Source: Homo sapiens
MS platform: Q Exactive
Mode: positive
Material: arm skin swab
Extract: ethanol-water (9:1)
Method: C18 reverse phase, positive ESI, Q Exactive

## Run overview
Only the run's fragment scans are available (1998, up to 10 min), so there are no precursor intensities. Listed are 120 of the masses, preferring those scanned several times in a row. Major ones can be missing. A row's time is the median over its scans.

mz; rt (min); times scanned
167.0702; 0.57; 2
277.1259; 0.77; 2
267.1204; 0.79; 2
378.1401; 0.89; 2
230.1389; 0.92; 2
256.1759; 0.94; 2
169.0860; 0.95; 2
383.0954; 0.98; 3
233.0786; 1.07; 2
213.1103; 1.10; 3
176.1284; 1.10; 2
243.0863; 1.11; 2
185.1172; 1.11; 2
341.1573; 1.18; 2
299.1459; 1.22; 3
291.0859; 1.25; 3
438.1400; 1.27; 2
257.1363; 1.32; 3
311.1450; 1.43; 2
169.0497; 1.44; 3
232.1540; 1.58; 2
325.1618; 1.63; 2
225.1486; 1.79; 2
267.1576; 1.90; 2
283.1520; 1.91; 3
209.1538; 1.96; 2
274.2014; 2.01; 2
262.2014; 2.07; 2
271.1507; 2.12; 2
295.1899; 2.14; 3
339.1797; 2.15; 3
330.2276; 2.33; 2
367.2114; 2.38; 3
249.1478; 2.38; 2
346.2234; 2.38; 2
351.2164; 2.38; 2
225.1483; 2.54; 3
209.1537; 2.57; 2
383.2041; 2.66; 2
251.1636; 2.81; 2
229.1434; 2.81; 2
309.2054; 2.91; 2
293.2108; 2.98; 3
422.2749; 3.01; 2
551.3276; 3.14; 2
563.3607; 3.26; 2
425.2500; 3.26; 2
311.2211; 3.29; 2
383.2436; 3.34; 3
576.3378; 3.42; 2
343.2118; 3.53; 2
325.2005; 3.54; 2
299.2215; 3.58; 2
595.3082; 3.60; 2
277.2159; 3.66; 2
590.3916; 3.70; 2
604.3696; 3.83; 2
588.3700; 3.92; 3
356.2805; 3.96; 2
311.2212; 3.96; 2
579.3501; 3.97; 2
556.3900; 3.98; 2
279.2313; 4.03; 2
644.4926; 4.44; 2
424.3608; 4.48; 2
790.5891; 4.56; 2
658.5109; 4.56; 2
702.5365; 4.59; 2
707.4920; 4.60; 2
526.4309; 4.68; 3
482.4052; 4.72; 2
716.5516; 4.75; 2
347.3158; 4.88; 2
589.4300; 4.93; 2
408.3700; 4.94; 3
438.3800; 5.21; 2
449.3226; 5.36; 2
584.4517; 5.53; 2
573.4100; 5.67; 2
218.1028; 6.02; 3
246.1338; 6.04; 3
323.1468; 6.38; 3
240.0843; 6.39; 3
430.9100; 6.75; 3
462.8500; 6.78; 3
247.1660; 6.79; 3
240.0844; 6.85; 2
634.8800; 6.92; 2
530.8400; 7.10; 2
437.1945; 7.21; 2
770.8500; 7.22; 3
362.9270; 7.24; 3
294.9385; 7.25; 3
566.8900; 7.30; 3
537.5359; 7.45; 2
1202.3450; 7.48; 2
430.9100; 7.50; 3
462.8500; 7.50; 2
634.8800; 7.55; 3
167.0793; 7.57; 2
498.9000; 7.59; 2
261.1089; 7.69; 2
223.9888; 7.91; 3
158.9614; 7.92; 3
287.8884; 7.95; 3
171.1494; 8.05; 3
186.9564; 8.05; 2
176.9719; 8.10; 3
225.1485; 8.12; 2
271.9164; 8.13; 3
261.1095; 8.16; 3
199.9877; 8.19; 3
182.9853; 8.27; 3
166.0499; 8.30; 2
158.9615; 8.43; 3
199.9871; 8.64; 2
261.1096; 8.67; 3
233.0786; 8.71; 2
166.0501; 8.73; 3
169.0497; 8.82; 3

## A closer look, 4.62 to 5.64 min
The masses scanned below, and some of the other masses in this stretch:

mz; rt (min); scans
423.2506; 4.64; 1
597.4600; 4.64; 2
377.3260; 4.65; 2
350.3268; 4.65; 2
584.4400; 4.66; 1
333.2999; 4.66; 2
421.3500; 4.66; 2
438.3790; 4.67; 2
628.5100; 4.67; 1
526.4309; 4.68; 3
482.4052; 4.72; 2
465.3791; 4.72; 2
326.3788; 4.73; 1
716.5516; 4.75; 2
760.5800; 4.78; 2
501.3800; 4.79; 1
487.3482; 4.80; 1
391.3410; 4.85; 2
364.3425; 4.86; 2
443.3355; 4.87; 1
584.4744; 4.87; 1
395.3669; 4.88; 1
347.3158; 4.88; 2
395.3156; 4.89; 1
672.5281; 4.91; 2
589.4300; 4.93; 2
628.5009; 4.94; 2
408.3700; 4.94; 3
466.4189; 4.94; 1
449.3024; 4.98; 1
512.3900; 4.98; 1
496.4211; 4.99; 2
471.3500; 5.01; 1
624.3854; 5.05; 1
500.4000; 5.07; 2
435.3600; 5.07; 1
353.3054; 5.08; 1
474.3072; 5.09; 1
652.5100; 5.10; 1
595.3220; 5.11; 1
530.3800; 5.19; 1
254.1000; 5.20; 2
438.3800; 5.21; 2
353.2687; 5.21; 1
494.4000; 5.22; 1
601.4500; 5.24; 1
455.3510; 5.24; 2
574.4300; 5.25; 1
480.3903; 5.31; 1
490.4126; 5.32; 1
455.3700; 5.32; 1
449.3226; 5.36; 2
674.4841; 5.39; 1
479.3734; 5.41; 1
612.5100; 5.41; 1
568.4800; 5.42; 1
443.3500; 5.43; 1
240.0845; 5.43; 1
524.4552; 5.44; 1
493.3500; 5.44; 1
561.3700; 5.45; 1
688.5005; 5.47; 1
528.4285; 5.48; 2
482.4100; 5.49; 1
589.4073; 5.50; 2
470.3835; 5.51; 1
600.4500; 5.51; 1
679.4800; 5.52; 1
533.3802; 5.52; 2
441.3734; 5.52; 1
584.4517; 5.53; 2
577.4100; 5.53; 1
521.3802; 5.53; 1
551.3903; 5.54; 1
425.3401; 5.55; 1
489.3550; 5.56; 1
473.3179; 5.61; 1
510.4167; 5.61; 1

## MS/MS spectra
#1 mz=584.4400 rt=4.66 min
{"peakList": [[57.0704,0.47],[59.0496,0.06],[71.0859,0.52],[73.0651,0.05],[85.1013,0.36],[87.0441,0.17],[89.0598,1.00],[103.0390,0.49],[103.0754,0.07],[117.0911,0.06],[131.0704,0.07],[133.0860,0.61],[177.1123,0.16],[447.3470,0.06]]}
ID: Level 3: related to the [M+NH4]+ ion of Polidocanol, CCCCCCCCCCCCOCCOCCOCCOCCOCCOCCOCCOCCOCCO, with -CH4 (-16.0313 Da). Likely C29H58O10, observed as [M+NH4]+. Treat the relationship as a lead only.
Peak formulas, by exact mass: 57.0704: C4H9+; 71.0859: C5H11+; 73.0651: C4H9O+; 85.1013: C6H13+; 87.0441: C4H7O2+; 89.0598: C4H9O2+; 117.0911: C6H13O2+; 131.0704: C6H11O3+; 133.0860: C6H13O3+; 177.1123: C8H17O4+

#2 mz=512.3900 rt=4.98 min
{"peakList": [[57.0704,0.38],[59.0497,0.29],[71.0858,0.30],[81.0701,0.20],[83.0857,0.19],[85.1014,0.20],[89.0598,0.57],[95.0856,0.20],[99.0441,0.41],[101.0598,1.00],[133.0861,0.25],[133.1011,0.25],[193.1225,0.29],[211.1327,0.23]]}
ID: Fragments with one fitting formula: 133.1011 C10H13+, 95.0856 C7H11+, 89.0598 C4H9O2+, 85.1014 C6H13+, 83.0857 C6H11+, 81.0701 C6H9+, 71.0858 C5H11+, 59.0497 C3H7O+, 57.0704 C4H9+. Often a marker: 89.0598 (polyethylene glycol unit); isomers are possible. No formula scored well. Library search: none.

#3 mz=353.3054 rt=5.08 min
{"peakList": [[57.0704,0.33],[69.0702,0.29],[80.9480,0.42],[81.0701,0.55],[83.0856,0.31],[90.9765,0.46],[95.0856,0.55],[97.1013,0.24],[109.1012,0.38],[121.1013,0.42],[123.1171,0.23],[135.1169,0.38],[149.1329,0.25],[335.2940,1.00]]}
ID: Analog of FA 18:1; mass difference +70.0419, +C4H6O. So [M+H]+ of C22H40O3. Treat the relationship as a lead only.
Peak formulas, by exact mass: 57.0704: C4H9+; 69.0702: C5H9+; 81.0701: C6H9+; 83.0856: C6H11+; 95.0856: C7H11+; 97.1013: C7H13+; 109.1012: C8H13+; 123.1171: C9H15+; 135.1169: C10H15+; 149.1329: C11H17+; 335.2940: C22H39O2+ (H2O lost)

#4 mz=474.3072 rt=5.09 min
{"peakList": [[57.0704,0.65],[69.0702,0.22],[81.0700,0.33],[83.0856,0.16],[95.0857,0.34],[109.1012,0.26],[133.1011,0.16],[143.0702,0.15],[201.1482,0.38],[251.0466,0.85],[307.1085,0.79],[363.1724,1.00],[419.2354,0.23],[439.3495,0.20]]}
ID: Likely formula C24H40O8 ([M+NH4]+, ion C24H44NO8+). Likely class: Carboxylic acids and derivatives. This scan alone may not settle the call.
Structure candidates for C24H40O8 [M+NH4]+, most likely first: CC(C)COC(=O)C1C(C(=O)OCC(C)C)C(C(=O)OCC(C)C)C1C(=O)OCC(C)C (0.11); CCCCOC(=O)C1C(C(=O)OCCCC)C(C(=O)OCCCC)C1C(=O)OCCCC (in silico) (0.04); other (0.85)
Peak formulas, by exact mass: 57.0704: C4H9+; 69.0702: C5H9+; 81.0700: C6H9+; 83.0856: C6H11+; 95.0857: C7H11+; 109.1012: C8H13+; 133.1011: C10H13+; 143.0702: C7H11O3+; 201.1482: C11H21O3+

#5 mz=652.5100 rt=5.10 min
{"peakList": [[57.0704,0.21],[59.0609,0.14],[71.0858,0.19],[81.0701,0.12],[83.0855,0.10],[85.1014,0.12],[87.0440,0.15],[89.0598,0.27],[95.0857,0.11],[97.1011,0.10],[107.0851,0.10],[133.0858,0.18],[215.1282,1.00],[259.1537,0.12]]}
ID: Fragments with one fitting formula: 107.0851 C8H11+, 97.1011 C7H13+, 95.0857 C7H11+, 89.0598 C4H9O2+, 87.0440 C4H7O2+, 85.1014 C6H13+, 83.0855 C6H11+, 81.0701 C6H9+, 71.0858 C5H11+, 59.0609 C2H7N2+, 57.0704 C4H9+. Often a marker: 89.0598 (polyethylene glycol unit); isomers are possible. No formula scored well. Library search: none.

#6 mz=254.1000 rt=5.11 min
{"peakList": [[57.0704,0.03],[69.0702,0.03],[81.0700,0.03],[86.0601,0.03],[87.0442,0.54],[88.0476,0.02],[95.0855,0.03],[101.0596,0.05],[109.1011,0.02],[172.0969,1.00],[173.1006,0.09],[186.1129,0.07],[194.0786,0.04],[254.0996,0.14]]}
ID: [M+Na]+ of C10H17NO5; best candidate, uncertain: 2-[acetyl(2-acetyloxyethyl)amino]ethyl acetate, CC(=O)OCCN(CCOC(C)=O)C(C)=O. Likely class: Carboxylic acids and derivatives.
Structure candidates for C10H17NO5 [M+Na]+, most likely first: 2-[acetyl(2-acetyloxyethyl)amino]ethyl acetate, CC(=O)OCCN(CCOC(C)=O)C(C)=O (0.64); other (0.36)
Peak formulas, by exact mass: 87.0442: C4H7O2+ (C6H10NNaO3 lost); 101.0596: C5H9O2+ (C5H8NNaO3 lost); 172.0969: C8H14NO3+ (C2H3NaO2 lost); 186.1129: C9H16NO3+ (CHNaO2 lost); 194.0786: C8H13NNaO3+ (C2H4O2 lost); 254.0996: C10H17NNaO5+ precursor

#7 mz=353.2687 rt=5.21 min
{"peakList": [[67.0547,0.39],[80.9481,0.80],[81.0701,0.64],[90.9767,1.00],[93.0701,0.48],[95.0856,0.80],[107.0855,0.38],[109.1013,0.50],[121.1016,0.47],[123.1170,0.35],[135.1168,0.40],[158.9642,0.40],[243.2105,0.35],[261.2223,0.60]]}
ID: Composition C21H37O4+; not identified further.
Peak formulas, by exact mass: 67.0547: C5H7+; 81.0701: C6H9+; 93.0701: C7H9+; 95.0856: C7H11+; 107.0855: C8H11+; 109.1013: C8H13+; 123.1170: C9H15+; 135.1168: C10H15+; 243.2105: C18H27+; 261.2223: C18H29O+ (C3H8O3 lost)

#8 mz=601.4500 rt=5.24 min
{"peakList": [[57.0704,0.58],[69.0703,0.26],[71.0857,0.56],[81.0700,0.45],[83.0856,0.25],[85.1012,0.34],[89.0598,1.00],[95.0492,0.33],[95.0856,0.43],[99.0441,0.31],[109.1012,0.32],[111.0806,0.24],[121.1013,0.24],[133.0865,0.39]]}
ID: Fragments with one fitting formula: 133.0865 C6H13O3+, 109.1012 C8H13+, 95.0856 C7H11+, 89.0598 C4H9O2+, 85.1012 C6H13+, 83.0856 C6H11+, 81.0700 C6H9+, 71.0857 C5H11+, 69.0703 C5H9+, 57.0704 C4H9+. Often a marker: 133.0865 (polyethylene glycol unit), 89.0598 (polyethylene glycol unit); isomers are possible. No formula scored well. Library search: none.

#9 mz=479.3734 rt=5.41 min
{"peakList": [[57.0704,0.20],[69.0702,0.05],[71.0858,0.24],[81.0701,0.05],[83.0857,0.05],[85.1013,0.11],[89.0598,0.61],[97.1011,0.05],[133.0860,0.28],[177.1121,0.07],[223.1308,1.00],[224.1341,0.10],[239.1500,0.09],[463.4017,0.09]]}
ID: Ion formula probably C27H52NaO5+.
Peak formulas, by exact mass: 57.0704: C4H9+; 69.0702: C5H9+; 71.0858: C5H11+; 81.0701: C6H9+; 83.0857: C6H11+; 85.1013: C6H13+; 97.1011: C7H13+; 223.1308: C11H20NaO3+

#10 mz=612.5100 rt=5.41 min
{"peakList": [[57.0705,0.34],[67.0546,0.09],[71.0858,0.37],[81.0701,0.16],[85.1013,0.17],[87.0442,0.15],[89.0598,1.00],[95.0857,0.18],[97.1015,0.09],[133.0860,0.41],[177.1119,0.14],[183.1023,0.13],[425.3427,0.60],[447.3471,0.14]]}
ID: Likely formula C32H66O9 ([M+NH4]+, ion C32H70NO9+).
Structure candidates for C32H66O9 [M+NH4]+, most likely first: CCCCCCCCCCCCCCCCOCCOCCOCCOCCOCCOCCOCCOCCO (0.47); other (0.53)
Peak formulas, by exact mass: 57.0705: C4H9+; 67.0546: C5H7+; 71.0858: C5H11+; 81.0701: C6H9+; 85.1013: C6H13+; 87.0442: C4H7O2+; 95.0857: C7H11+; 97.1015: C7H13+; 183.1023: C10H15O3+

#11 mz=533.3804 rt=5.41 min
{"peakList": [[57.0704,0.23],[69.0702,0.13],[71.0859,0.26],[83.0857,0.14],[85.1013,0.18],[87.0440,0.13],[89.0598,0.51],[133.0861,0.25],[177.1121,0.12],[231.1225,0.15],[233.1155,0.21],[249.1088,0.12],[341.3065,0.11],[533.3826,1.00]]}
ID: Ion formula probably C30H54NaO6+.
Peak formulas, by exact mass: 57.0704: C4H9+; 69.0702: C5H9+; 71.0859: C5H11+; 83.0857: C6H11+; 85.1013: C6H13+; 87.0440: C4H7O2+; 231.1225: C11H19O5+; 233.1155: C12H18NaO3+; 249.1088: C12H18NaO4+; 341.3065: C21H41O3+ (C9H13NaO3 lost); 533.3826: C30H54NaO6+ precursor

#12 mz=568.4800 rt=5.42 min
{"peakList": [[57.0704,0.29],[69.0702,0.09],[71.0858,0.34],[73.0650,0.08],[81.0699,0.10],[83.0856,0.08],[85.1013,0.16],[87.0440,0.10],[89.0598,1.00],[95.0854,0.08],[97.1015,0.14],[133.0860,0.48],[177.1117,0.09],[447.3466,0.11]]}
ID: [M+NH4]+ of C30H62O8; a weak lead is CCCCCCCCCCCCCCCCOCCOCCOCCOCCOCCOCCOCCO or something close to it.
Peak formulas, by exact mass: 57.0704: C4H9+; 69.0702: C5H9+; 71.0858: C5H11+; 73.0650: C4H9O+; 81.0699: C6H9+; 83.0856: C6H11+; 85.1013: C6H13+; 87.0440: C4H7O2+; 95.0854: C7H11+; 97.1015: C7H13+

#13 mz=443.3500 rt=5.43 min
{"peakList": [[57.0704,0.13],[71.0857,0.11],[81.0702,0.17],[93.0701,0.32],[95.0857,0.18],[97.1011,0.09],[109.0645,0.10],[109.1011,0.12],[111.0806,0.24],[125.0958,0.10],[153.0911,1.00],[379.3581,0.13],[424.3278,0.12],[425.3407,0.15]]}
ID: Likely formula C29H46O3 ([M+H]+, ion C29H47O3+).
Structure candidates for C29H46O3 [M+H]+, most likely first: 7-Oxocholesteryl acetate, CC(=O)OC1CCC2(C)C(=CC(=O)C3C2CCC2(C)C(C(C)CCCC(C)C)CCC32)C1 (0.23); CC(=O)C1(O)CCC2(C)C(=CC(=O)C3C2CCC2(C)C(C(C)CCCC(C)C)CCC32)C1 (0.04); other (0.73)
Peak formulas, by exact mass: 57.0704: C4H9+; 71.0857: C5H11+; 81.0702: C6H9+; 93.0701: C7H9+; 95.0857: C7H11+; 97.1011: C7H13+; 109.0645: C7H9O+; 109.1011: C8H13+; 111.0806: C7H11O+; 153.0911: C9H13O2+; 425.3407: C29H45O2+ (H2O lost)

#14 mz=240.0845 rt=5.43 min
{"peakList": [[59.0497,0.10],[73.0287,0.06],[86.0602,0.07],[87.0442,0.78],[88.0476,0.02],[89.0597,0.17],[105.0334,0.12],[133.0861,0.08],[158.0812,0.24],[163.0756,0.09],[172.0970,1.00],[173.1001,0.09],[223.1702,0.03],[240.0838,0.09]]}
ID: Likely formula C9H15NO5 ([M+Na]+, ion C9H15NNaO5+). This ion alone may not settle the call.
Peak formulas, by exact mass: 59.0497: C3H7O+ (C6H8NNaO4 lost); 73.0287: C3H5O2+ (C6H10NNaO3 lost); 86.0602: C4H8NO+ (C5H7NaO4 lost); 87.0442: C4H7O2+ (C5H8NNaO3 lost); 89.0597: C4H9O2+ (C5H6NNaO3 lost); 105.0334: C7H5O+; 133.0861: C6H13O3+ (C3H2NNaO2 lost); 158.0812: C7H12NO3+ (C2H3NaO2 lost); 172.0970: C8H14NO3+ (CHNaO2 lost); 240.0838: C9H15NNaO5+ precursor

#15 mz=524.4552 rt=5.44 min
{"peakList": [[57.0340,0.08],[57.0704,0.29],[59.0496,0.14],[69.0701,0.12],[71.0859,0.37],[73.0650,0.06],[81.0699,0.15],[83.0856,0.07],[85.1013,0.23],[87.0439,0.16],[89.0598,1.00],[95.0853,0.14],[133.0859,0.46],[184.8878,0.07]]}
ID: [M+NH4]+ of C28H58O7; a weak lead is CCCCCCCCCCCCCCCCOCCOCCOCCOCCOCCOCCO or something close to it. Likely class: Organooxygen compounds.
Peak formulas, by exact mass: 57.0340: C3H5O+; 57.0704: C4H9+; 59.0496: C3H7O+; 69.0701: C5H9+; 71.0859: C5H11+; 73.0650: C4H9O+; 81.0699: C6H9+; 83.0856: C6H11+; 85.1013: C6H13+; 87.0439: C4H7O2+; 95.0853: C7H11+

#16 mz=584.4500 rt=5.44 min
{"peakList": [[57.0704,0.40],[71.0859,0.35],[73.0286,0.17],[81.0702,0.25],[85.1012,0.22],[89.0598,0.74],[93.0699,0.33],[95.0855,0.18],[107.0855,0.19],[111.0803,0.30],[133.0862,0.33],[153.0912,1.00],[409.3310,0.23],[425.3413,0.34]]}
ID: Likely formula C33H58O7 ([M+NH4]+, ion C33H62NO7+).
Peak formulas, by exact mass: 57.0704: C4H9+; 71.0859: C5H11+; 73.0286: C3H5O2+; 81.0702: C6H9+; 85.1012: C6H13+; 93.0699: C7H9+; 95.0855: C7H11+; 107.0855: C8H11+; 111.0803: C7H11O+; 153.0912: C9H13O2+; 409.3310: C25H45O4+ (C8H17NO3 lost)

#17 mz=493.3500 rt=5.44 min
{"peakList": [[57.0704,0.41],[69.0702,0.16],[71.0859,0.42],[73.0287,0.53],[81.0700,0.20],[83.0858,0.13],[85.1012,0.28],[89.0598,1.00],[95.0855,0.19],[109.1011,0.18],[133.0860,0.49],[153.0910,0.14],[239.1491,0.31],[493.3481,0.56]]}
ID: Ion formula probably C27H50NaO6+.
Peak formulas, by exact mass: 57.0704: C4H9+; 69.0702: C5H9+; 71.0859: C5H11+; 73.0287: C3H5O2+; 81.0700: C6H9+; 83.0858: C6H11+; 85.1012: C6H13+; 95.0855: C7H11+; 109.1011: C8H13+; 153.0910: C9H13O2+; 239.1491: C10H23O6+; 493.3481: C27H50NaO6+ precursor

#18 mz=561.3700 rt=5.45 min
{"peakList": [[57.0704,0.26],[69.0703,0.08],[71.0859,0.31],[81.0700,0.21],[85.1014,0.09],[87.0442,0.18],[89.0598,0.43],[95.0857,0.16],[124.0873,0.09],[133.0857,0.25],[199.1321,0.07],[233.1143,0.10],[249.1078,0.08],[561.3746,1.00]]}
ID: Fragments with one fitting formula: 95.0857 C7H11+, 89.0598 C4H9O2+, 87.0442 C4H7O2+, 85.1014 C6H13+, 81.0700 C6H9+, 71.0859 C5H11+, 69.0703 C5H9+, 57.0704 C4H9+. Often a marker: 89.0598 (polyethylene glycol unit); isomers are possible. No formula scored well. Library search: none.

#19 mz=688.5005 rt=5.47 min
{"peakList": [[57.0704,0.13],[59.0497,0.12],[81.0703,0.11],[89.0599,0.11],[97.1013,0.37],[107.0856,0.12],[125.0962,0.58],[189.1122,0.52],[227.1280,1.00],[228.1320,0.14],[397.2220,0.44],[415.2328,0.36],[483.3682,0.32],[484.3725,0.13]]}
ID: Ion formula probably C37H70NO10+.
Peak formulas, by exact mass: 57.0704: C4H9+; 59.0497: C3H7O+; 81.0703: C6H9+; 97.1013: C7H13+; 107.0856: C8H11+; 189.1122: C9H17O4+; 227.1280: C12H19O4+; 415.2328: C21H35O8+; 483.3682: C28H51O6+

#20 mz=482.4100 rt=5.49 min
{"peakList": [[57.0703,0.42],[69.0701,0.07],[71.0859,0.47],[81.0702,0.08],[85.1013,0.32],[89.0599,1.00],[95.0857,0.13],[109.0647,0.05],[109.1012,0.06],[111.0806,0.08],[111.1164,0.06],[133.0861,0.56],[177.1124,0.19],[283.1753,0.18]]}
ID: Fragments with one fitting formula: 111.1164 C8H15+, 109.1012 C8H13+, 95.0857 C7H11+, 89.0599 C4H9O2+, 85.1013 C6H13+, 81.0702 C6H9+, 71.0859 C5H11+, 69.0701 C5H9+, 57.0703 C4H9+. Often a marker: 89.0599 (polyethylene glycol unit); isomers are possible. No formula scored well. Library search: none.

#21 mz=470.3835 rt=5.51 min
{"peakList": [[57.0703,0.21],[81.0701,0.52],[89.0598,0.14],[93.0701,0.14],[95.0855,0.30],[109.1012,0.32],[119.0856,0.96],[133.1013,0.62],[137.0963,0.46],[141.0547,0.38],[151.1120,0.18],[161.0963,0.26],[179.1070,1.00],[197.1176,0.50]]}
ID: Ion formula probably C27H52NO5+. This ion alone may not settle the call.
Peak formulas, by exact mass: 57.0703: C4H9+; 81.0701: C6H9+; 93.0701: C7H9+; 95.0855: C7H11+; 109.1012: C8H13+; 119.0856: C9H11+; 133.1013: C10H13+; 137.0963: C9H13O+; 141.0547: C7H9O3+; 151.1120: C10H15O+; 161.0963: C11H13O+; 179.1070: C11H15O2+; 197.1176: C11H17O3+

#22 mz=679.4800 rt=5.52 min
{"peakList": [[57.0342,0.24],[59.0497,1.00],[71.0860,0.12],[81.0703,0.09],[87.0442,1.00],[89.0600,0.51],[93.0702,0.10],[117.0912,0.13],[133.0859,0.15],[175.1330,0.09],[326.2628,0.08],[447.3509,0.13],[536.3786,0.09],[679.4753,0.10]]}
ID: Candidate ion formulas, none certain: C39H67O9+ 0.56. If right, neutral C39H66O9, [M+H]+. Assuming C39H67O9+: fragments: 175.1330 C9H19O3+, 117.0912 C6H13O2+, 93.0702 C7H9+, 87.0442 C4H7O2+, 81.0703 C6H9+, 71.0860 C5H11+, 59.0497 C3H7O+, 57.0342 C3H5O+. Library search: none.

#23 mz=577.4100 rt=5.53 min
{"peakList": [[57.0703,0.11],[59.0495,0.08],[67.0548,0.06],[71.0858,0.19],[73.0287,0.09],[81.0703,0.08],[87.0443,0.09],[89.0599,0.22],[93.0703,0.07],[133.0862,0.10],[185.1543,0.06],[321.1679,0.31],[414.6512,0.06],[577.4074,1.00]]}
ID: Ion formula probably C34H57O7+. This scan alone may not settle the call.
Peak formulas, by exact mass: 57.0703: C4H9+; 59.0495: C3H7O+; 67.0548: C5H7+; 71.0858: C5H11+; 73.0287: C3H5O2+; 81.0703: C6H9+; 87.0443: C4H7O2+; 93.0703: C7H9+; 185.1543: C11H21O2+; 321.1679: C18H25O5+; 577.4074: C34H57O7+ precursor

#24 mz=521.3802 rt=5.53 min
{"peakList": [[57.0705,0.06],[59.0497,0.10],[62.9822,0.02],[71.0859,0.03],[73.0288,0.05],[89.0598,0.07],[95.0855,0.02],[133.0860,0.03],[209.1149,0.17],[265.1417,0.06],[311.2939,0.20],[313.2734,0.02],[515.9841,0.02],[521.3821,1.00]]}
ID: Ion formula probably C29H54NaO6+.
Peak formulas, by exact mass: 57.0705: C4H9+; 59.0497: C3H7O+; 71.0859: C5H11+; 73.0288: C3H5O2+; 95.0855: C7H11+; 209.1149: C10H18NaO3+; 265.1417: C13H22NaO4+; 311.2939: C20H39O2+; 313.2734: C19H37O3+; 521.3821: C29H54NaO6+ precursor

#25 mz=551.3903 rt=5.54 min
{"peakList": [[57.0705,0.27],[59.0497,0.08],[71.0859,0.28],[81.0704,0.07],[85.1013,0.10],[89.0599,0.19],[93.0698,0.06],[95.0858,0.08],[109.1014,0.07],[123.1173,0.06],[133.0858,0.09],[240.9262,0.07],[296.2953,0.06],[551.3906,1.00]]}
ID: Ion formula probably C30H56NaO7+.
Peak formulas, by exact mass: 57.0705: C4H9+; 59.0497: C3H7O+; 71.0859: C5H11+; 81.0704: C6H9+; 85.1013: C6H13+; 93.0698: C7H9+; 95.0858: C7H11+; 109.1014: C8H13+; 123.1173: C9H15+; 551.3906: C30H56NaO7+ precursor

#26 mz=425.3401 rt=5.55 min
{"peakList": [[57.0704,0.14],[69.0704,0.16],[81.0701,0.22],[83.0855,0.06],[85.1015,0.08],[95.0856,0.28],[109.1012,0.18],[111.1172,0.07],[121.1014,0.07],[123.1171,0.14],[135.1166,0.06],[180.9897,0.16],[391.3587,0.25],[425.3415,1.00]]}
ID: Ion formula probably C29H45O2+.
Peak formulas, by exact mass: 57.0704: C4H9+; 69.0704: C5H9+; 81.0701: C6H9+; 83.0855: C6H11+; 85.1015: C6H13+; 95.0856: C7H11+; 109.1012: C8H13+; 111.1172: C8H15+; 123.1171: C9H15+; 135.1166: C10H15+; 425.3415: C29H45O2+ precursor

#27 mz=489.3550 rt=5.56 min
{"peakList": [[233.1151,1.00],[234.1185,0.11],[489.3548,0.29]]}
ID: Ion formula probably C28H50NaO5+.
Peak formulas, by exact mass: 233.1151: C12H18NaO3+; 489.3548: C28H50NaO5+ precursor

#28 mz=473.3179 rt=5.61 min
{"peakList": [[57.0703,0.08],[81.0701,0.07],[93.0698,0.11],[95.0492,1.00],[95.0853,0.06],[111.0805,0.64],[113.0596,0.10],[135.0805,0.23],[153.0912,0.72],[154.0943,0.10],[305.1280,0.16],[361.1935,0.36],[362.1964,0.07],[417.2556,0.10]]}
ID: Composition C29H46O3P+; not identified further. This scan alone may not settle the call.

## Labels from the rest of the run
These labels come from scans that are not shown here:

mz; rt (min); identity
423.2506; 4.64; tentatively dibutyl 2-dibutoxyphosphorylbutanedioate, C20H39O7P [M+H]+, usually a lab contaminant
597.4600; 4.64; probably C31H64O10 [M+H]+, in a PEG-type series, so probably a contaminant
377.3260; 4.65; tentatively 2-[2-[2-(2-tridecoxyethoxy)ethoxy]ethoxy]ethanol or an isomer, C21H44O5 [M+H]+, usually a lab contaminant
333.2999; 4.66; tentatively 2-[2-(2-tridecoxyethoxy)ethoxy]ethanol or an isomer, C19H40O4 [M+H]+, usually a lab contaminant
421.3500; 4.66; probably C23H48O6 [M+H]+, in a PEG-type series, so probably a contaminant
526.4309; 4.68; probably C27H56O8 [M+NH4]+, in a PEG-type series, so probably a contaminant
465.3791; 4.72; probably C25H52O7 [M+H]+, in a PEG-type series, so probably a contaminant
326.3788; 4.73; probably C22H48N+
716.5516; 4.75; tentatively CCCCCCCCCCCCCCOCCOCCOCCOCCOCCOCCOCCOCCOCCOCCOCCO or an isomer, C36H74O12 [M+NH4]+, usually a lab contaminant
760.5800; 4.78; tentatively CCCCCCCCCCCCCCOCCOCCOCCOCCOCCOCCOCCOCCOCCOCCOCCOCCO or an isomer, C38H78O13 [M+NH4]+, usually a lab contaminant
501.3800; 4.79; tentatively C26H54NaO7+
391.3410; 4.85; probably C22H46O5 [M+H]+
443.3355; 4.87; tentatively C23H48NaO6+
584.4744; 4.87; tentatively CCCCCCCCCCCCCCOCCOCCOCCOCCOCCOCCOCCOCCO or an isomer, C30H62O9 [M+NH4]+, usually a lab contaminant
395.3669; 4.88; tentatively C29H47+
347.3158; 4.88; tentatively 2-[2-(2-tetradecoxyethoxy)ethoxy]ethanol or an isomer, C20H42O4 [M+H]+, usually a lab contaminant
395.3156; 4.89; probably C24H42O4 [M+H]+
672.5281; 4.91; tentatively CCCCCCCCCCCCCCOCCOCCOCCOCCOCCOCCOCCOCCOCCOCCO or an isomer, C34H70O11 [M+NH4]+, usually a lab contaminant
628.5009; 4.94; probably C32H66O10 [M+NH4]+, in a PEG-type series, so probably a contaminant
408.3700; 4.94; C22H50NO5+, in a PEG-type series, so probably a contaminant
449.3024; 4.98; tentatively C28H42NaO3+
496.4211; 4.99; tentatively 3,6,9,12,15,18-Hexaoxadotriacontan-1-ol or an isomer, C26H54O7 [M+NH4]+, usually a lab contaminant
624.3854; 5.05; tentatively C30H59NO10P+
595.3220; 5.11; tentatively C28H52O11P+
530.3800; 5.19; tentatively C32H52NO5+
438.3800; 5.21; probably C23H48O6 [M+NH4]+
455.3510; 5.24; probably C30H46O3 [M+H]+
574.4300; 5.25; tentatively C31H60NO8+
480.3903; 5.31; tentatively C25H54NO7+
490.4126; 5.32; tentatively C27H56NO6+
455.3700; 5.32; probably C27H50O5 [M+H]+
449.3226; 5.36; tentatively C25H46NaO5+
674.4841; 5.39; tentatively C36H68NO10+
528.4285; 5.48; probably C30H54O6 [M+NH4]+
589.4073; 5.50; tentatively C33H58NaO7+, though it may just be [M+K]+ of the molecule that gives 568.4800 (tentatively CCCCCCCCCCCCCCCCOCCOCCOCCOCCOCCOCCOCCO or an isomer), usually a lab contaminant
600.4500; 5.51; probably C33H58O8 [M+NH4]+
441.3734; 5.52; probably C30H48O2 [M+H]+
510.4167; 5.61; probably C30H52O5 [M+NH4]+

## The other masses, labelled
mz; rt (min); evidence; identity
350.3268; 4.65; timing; probably [M+NH4]+ of the molecule that gives 333.2999 (tentatively 2-[2-(2-tridecoxyethoxy)ethoxy]ethanol or an isomer), usually a lab contaminant
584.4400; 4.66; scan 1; probably C29H58O10 [M+NH4]+
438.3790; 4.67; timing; probably [M+NH4]+ of the molecule that gives 421.3500 (C23H48O6), in a PEG-type series, so probably a contaminant
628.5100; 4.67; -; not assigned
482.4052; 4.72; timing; probably [M+NH4]+ of the molecule that gives 465.3791 (C25H52O7), in a PEG-type series, so probably a contaminant
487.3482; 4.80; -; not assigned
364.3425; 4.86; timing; probably [M+NH4]+ of the molecule that gives 347.3158 (tentatively 2-[2-(2-tetradecoxyethoxy)ethoxy]ethanol or an isomer), usually a lab contaminant
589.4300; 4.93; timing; probably [M+Na]+ of the molecule that gives 584.4744 (tentatively CCCCCCCCCCCCCCOCCOCCOCCOCCOCCOCCOCCOCCO or an isomer), usually a lab contaminant
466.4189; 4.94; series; likely an ethoxylated polymer, one of a series 44.026 Da apart in neutral mass
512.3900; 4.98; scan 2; not assigned
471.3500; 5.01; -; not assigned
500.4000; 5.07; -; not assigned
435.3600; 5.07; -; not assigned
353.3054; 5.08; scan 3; probably C22H40O3 [M+H]+
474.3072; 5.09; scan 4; probably C24H40O8 [M+NH4]+
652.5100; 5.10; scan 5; not assigned
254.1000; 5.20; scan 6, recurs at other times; tentatively 2-[acetyl(2-acetyloxyethyl)amino]ethyl acetate, C10H17NO5 [M+Na]+, usually a lab contaminant (perhaps background, or a peak's tail)
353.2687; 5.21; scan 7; C21H37O4+
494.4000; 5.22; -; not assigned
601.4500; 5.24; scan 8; not assigned
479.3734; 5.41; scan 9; tentatively C27H52NaO5+
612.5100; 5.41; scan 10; probably C32H66O9 [M+NH4]+
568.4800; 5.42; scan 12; tentatively CCCCCCCCCCCCCCCCOCCOCCOCCOCCOCCOCCOCCO or an isomer, C30H62O8 [M+NH4]+, usually a lab contaminant
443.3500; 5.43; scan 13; probably C29H46O3 [M+H]+
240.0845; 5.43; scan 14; probably C9H15NO5 [M+Na]+
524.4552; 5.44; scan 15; tentatively CCCCCCCCCCCCCCCCOCCOCCOCCOCCOCCOCCO or an isomer, C28H58O7 [M+NH4]+, usually a lab contaminant
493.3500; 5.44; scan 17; tentatively C27H50NaO6+
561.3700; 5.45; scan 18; not assigned
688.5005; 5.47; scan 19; tentatively C37H70NO10+
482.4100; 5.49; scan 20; not assigned
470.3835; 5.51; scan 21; tentatively C27H52NO5+
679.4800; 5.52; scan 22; not assigned
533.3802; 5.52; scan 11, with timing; probably [M+Na]+ of the molecule that gives 528.4285 (C30H54O6)
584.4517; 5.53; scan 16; probably C33H58O7 [M+NH4]+
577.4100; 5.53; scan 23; tentatively C34H57O7+
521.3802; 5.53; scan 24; tentatively C29H54NaO6+
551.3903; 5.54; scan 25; tentatively C30H56NaO7+
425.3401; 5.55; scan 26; tentatively C29H45O2+
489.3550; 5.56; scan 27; tentatively C28H50NaO5+
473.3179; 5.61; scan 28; probably C29H46O3P+

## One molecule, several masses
- At 4.66 min, 2 masses probably come from one molecule, tentatively 2-[2-(2-tridecoxyethoxy)ethoxy]ethanol or an isomer (C19H40O4), usually a lab contaminant: 333.2999 [M+H]+ and 350.3268 [M+NH4]+.
- At 4.66 min, 2 masses probably come from one molecule, C23H48O6, in a PEG-type series, so probably a contaminant: 421.3500 [M+H]+ and 438.3790 [M+NH4]+.
- At 4.72 min, 2 masses probably come from one molecule, C25H52O7, in a PEG-type series, so probably a contaminant: 465.3791 [M+H]+ and 482.4052 [M+NH4]+.
- At 4.87 min, 2 masses probably come from one molecule, tentatively CCCCCCCCCCCCCCOCCOCCOCCOCCOCCOCCOCCOCCO or an isomer (C30H62O9), usually a lab contaminant: 584.4744 [M+NH4]+ and 589.4300 [M+Na]+.
- At 4.88 min, 2 masses probably come from one molecule, tentatively 2-[2-(2-tetradecoxyethoxy)ethoxy]ethanol or an isomer (C20H42O4), usually a lab contaminant: 347.3158 [M+H]+ and 364.3425 [M+NH4]+.
- At 5.48 min, 2 masses probably come from one molecule, C30H54O6: 528.4285 [M+NH4]+ and 533.3802 [M+Na]+.